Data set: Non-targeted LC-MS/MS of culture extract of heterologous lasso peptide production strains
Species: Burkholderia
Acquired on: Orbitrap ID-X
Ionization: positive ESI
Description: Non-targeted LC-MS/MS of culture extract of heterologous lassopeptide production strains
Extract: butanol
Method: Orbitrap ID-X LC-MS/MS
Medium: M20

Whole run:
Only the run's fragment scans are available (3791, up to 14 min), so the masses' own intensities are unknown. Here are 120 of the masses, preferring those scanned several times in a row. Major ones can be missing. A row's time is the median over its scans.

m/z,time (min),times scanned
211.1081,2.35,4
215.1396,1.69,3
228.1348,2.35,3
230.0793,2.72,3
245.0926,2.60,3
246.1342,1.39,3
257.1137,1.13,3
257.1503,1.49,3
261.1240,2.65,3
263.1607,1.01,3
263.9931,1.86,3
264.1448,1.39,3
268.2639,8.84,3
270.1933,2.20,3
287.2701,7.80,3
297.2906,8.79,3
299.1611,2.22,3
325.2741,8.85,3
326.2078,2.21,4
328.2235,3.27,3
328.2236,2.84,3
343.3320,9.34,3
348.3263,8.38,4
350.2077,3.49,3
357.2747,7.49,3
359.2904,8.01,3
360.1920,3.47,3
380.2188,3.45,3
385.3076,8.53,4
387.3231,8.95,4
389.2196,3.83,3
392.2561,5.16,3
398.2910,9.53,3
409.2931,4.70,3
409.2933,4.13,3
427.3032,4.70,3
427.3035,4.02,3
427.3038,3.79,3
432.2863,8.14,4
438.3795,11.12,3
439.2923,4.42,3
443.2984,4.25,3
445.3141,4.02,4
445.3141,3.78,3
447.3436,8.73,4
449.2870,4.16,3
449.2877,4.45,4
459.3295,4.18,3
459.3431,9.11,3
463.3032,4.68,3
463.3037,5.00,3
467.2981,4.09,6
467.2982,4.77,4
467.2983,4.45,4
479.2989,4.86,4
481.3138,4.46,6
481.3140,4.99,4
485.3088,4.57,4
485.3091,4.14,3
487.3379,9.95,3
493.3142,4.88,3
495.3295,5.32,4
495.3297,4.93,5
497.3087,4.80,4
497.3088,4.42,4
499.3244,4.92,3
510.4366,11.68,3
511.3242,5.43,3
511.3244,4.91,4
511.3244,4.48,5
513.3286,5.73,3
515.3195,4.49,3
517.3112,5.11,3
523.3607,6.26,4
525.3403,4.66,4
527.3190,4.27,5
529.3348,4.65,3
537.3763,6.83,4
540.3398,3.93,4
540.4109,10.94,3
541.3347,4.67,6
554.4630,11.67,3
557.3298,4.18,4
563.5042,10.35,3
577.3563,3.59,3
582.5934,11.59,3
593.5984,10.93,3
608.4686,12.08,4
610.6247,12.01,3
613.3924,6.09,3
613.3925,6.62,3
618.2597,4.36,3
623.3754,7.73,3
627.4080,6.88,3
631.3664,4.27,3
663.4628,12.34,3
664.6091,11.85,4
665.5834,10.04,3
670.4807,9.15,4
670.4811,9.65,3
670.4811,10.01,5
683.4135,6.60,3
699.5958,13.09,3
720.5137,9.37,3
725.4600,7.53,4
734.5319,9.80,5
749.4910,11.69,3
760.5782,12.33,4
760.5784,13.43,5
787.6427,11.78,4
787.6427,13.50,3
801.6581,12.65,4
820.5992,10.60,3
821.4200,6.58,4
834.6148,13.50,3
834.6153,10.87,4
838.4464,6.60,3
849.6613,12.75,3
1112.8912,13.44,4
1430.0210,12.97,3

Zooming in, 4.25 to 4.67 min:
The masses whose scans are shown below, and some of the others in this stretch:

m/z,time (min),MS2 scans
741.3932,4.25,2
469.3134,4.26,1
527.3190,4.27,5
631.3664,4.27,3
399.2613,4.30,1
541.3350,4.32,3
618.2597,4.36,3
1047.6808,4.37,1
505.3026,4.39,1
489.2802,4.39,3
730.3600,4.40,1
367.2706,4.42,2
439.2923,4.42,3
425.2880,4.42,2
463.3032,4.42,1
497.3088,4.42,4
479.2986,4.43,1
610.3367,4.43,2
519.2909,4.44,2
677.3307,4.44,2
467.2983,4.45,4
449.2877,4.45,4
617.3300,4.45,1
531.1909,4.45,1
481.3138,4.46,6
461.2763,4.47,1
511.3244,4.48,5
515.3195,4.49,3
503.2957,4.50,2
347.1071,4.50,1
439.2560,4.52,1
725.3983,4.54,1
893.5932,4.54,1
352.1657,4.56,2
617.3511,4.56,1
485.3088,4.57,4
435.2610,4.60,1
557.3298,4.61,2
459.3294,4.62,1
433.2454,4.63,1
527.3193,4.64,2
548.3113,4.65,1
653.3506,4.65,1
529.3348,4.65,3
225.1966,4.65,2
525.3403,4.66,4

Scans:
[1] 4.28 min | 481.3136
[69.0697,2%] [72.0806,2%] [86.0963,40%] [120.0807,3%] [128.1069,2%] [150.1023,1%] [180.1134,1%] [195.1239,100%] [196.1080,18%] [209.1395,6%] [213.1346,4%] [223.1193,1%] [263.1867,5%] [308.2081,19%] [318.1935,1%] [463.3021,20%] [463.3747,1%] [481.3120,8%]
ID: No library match. No confident formula. Losses from the precursor: H2O to 463.3021. Small ions: 86.0963 C5H12N+. Often a marker: 86.0963 (leucine or isoleucine immonium); isomers are possible.

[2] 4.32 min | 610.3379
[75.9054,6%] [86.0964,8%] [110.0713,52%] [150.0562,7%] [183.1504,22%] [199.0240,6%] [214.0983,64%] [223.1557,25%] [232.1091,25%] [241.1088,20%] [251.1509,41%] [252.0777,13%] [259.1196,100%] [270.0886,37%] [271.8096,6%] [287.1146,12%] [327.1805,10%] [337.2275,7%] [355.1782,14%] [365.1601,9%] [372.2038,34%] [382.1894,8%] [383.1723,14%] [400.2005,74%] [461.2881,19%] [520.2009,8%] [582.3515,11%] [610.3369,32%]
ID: Fragments: 372.2038 C19H26N5O3+, 259.1196 C13H15N4O2+, 251.1509 C12H19N4O2+, 223.1557 C11H19N4O+, 214.0983 C12H12N3O+, 110.0713 C5H8N3+. Ion C31H44N7O6+, likely [M+H]+ of C31H43N7O6; structure open.

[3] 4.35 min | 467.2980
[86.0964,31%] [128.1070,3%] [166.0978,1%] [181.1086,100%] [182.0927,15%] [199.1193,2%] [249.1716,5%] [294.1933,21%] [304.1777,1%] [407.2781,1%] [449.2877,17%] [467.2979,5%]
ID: Fragment formulas: 449.2877 C22H37N6O4+, 294.1933 C14H24N5O2+, 181.1086 C8H13N4O+, 86.0964 C5H12N+. Best ion formula, uncertain: C22H39N6O5+.

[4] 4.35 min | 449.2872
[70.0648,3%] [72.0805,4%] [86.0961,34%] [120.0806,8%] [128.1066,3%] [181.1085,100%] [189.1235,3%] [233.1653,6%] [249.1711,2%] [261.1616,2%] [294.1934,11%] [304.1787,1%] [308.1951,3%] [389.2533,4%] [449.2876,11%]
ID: Best ion formula, uncertain: C20H38N6NaO4+. Another ion of the same compound would help confirm this.

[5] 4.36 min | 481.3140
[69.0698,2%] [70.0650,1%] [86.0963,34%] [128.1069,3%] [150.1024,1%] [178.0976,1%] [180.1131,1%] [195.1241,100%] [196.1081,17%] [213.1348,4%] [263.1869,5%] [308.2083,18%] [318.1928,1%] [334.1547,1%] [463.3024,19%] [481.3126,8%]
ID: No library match. No confident formula. Losses from the precursor: H2O to 463.3024. Small ions: 86.0963 C5H12N+. Often a marker: 86.0963 (leucine or isoleucine immonium); isomers are possible.

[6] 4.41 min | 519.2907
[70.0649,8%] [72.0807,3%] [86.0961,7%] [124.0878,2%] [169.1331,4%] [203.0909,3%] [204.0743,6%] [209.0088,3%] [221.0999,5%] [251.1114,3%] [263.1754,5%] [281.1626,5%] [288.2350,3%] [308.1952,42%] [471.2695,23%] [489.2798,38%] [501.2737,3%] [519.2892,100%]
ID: Fragment formulas: 489.2798 C22H38N6NaO5+, 308.1952 C14H27N3NaO3+. Best ion formula, uncertain: C23H40N6NaO6+.

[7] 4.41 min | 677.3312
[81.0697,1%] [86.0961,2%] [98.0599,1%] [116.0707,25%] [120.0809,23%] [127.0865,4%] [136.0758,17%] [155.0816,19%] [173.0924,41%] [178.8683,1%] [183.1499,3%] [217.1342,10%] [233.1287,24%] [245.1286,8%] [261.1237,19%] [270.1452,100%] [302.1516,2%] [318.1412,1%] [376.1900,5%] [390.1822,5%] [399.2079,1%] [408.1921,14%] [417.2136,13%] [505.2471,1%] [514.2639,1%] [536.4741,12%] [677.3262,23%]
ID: Peaks explained: 270.1452 C12H20N3O4+, 233.1287 C13H17N2O2+, 173.0924 C7H13N2O3+, 116.0707 C5H10NO2+. [M+H]+ of C35H44N6O8; probably NC(Cc1ccc(O)cc1)C(=O)N1CCCC1C(=O)NC(Cc1ccccc1)C(=O)N1CCCC1C(=O)NCC(=O)N1CCCC1C(=O)O or a near isomer. Class: Carboxylic acids and derivatives.

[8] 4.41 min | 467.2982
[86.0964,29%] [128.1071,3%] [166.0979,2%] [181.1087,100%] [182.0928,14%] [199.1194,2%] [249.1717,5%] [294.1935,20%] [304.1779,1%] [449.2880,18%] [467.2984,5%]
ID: Best ion formula, uncertain: C22H39N6O5+.

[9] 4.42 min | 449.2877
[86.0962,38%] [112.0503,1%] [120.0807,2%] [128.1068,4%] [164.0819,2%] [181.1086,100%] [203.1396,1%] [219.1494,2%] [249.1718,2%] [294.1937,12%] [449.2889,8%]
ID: Best ion formula, uncertain: C20H38N6NaO4+. Another ion of the same compound would help confirm this.

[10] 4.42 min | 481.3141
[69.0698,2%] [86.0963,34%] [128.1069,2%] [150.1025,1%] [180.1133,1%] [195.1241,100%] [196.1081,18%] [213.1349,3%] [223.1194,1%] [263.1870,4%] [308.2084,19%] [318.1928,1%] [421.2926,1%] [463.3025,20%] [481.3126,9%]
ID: Best ion formula, uncertain: C23H41N6O5+. Another ion of the same compound would help confirm this.

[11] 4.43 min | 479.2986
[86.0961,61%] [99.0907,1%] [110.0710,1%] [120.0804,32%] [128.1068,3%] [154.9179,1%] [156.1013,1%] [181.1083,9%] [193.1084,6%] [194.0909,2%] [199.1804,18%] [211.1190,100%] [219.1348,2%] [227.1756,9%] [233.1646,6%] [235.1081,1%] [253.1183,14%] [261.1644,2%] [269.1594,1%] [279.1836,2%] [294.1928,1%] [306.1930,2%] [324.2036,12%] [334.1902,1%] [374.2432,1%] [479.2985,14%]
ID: Best ion formula, uncertain: C23H39N6O5+. Another ion of the same compound would help confirm this.

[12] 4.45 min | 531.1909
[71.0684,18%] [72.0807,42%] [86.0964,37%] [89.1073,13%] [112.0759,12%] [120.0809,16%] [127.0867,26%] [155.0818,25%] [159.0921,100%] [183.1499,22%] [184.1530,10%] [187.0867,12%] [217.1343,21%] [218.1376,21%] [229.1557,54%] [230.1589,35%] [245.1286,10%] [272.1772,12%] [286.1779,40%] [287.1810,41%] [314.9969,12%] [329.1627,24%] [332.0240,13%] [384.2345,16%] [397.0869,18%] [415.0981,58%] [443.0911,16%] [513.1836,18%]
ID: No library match. No confident formula. Small ions: 159.0921 C10H11N2+, 155.0818 C7H11N2O2+, 127.0867 C6H11N2O+, 86.0964 C5H12N+, 72.0807 C4H10N+. Often a marker: 159.0921 (tryptophan immonium), 86.0964 (leucine or isoleucine immonium); isomers are possible.

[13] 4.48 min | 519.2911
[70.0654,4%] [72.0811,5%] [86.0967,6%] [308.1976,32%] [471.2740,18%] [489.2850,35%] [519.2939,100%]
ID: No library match. No confident formula. Small ions: 86.0967 C5H12N+, 72.0811 C4H10N+, 70.0654 C4H8N+. Often a marker: 86.0967 (leucine or isoleucine immonium); isomers are possible.

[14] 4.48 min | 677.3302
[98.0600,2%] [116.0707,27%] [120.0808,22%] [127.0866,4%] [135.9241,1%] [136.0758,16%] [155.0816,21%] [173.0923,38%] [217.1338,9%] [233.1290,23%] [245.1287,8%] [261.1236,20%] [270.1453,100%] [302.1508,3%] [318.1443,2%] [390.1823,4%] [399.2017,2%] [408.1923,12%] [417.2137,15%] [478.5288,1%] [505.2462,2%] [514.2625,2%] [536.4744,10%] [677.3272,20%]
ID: Fragments: 270.1453 C12H20N3O4+, 233.1290 C13H17N2O2+, 173.0923 C7H13N2O3+, 155.0816 C7H11N2O2+, 120.0808 C8H10N+, 116.0707 C5H10NO2+. [M+H]+ of C35H44N6O8; probably NC(Cc1ccc(O)cc1)C(=O)N1CCCC1C(=O)NC(Cc1ccccc1)C(=O)N1CCCC1C(=O)NCC(=O)N1CCCC1C(=O)O or a near isomer. Class: Carboxylic acids and derivatives.

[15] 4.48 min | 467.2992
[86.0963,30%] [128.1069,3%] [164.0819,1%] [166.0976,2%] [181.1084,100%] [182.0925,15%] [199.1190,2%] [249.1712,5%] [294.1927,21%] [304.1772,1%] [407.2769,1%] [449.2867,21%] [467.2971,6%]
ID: Best ion formula, uncertain: C22H39N6O5+.

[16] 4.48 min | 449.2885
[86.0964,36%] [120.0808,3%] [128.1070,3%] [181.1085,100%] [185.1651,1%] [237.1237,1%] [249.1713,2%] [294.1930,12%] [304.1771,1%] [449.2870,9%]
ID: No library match. No confident formula. Small ions: 86.0964 C5H12N+. Often a marker: 86.0964 (leucine or isoleucine immonium); isomers are possible.

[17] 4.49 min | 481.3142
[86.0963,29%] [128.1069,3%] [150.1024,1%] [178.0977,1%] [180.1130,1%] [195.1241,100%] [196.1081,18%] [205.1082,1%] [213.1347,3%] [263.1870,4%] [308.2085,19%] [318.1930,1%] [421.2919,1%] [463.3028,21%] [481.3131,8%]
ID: Ion C23H41N6O5+, likely [M+H]+ of C23H40N6O5; structure open. Another ion of the same compound would help confirm this.

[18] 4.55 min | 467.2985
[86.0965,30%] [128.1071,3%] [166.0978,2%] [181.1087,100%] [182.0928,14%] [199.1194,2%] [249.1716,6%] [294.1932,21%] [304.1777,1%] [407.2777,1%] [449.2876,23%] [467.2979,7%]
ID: Fragment formulas: 181.1087 C8H13N4O+, 86.0965 C5H12N+. Best ion formula, uncertain: C22H39N6O5+.

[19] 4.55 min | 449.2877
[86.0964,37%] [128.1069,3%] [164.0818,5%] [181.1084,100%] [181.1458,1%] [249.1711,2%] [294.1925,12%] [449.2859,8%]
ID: [M+Na]+ of C20H38N6O4; a weak lead is leupeptin, CC(=O)NC(CC(C)C)C(=O)NC(CC(C)C)C(=O)NC(C=O)CCCNC(=N)N or something close to it. Another ion of the same compound would help confirm this.

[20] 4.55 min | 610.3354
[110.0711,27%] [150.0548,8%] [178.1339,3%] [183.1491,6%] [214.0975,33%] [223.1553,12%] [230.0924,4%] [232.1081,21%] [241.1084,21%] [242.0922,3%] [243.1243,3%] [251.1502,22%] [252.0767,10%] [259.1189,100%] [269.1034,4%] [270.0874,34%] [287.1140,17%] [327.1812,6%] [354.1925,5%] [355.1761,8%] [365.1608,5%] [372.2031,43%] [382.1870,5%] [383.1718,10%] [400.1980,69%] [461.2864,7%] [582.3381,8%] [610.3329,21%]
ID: Assigned product ions: 400.1980 C20H26N5O4+, 372.2031 C19H26N5O3+, 259.1189 C13H15N4O2+. Ion C31H44N7O6+, likely [M+H]+ of C31H43N7O6; structure open.

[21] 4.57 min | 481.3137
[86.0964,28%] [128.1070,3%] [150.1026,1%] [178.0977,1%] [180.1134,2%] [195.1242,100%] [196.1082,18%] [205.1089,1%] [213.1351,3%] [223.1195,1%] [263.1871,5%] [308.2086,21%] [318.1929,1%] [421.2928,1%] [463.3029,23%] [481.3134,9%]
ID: Ion C23H41N6O5+, likely [M+H]+ of C23H40N6O5; structure open. Another ion of the same compound would help confirm this.

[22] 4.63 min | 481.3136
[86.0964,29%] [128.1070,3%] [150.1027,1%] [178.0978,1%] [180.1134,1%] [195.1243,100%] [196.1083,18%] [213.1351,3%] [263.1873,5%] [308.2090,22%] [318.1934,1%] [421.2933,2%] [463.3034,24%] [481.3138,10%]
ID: Ion C23H41N6O5+, likely [M+H]+ of C23H40N6O5; structure open. Another ion of the same compound would help confirm this.

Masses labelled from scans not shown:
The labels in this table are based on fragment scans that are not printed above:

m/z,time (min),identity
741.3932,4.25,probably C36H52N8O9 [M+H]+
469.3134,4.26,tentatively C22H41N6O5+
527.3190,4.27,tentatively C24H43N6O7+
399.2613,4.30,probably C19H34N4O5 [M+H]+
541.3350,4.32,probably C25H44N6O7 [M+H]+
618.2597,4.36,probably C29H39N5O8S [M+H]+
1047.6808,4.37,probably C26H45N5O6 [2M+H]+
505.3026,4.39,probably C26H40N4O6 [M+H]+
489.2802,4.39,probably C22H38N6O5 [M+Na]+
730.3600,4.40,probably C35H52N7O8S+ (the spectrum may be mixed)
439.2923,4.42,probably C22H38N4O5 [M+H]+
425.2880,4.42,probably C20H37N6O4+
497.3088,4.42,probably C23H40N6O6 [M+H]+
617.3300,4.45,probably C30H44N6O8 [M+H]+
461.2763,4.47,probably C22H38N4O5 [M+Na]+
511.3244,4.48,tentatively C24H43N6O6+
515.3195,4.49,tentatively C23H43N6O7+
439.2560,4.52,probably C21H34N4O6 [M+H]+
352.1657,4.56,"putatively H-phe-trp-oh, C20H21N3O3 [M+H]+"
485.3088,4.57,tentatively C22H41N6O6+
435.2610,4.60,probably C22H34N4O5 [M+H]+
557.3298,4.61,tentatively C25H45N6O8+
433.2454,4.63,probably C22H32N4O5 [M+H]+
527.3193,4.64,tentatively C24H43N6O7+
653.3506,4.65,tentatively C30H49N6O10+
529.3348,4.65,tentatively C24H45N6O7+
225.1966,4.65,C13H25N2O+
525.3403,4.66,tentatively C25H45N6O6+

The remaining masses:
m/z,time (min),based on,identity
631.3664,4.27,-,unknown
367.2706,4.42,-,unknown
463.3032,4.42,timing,probably [M+H-H2O]+ of the molecule that gives 481.3138 (C23H40N6O5)
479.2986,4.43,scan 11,tentatively C23H39N6O5+
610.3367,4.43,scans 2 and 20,probably C31H43N7O6 [M+H]+
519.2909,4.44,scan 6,tentatively C23H40N6NaO6+
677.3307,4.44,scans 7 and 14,"likely NC(Cc1ccc(O)cc1)C(=O)N1CCCC1C(=O)NC(Cc1ccccc1)C(=O)N1CCCC1C(=O)NCC(=O)N1CCCC1C(=O)O or an isomer, C35H44N6O8 [M+H]+"
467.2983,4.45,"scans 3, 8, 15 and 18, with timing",probably [M+H]+ of the molecule that gives 489.2802 (C22H38N6O5)
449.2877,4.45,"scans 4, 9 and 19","tentatively leupeptin or an isomer, C20H38N6O4 [M+Na]+"
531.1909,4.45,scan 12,unknown
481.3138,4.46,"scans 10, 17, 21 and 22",probably C23H40N6O5 [M+H]+
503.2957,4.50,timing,probably [M+Na]+ of the molecule that gives 481.3138 (C23H40N6O5)
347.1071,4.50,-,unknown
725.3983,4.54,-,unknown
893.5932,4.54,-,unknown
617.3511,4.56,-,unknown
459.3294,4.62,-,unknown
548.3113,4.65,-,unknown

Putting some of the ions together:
- At 4.39 min, 2 masses probably come from one molecule, C22H38N6O5: 489.2802 [M+Na]+ and 467.2983 [M+H]+.
- At 4.46 min, 3 masses probably come from one molecule, C23H40N6O5: 481.3138 [M+H]+, 503.2957 [M+Na]+ and 463.3032 [M+H-H2O]+.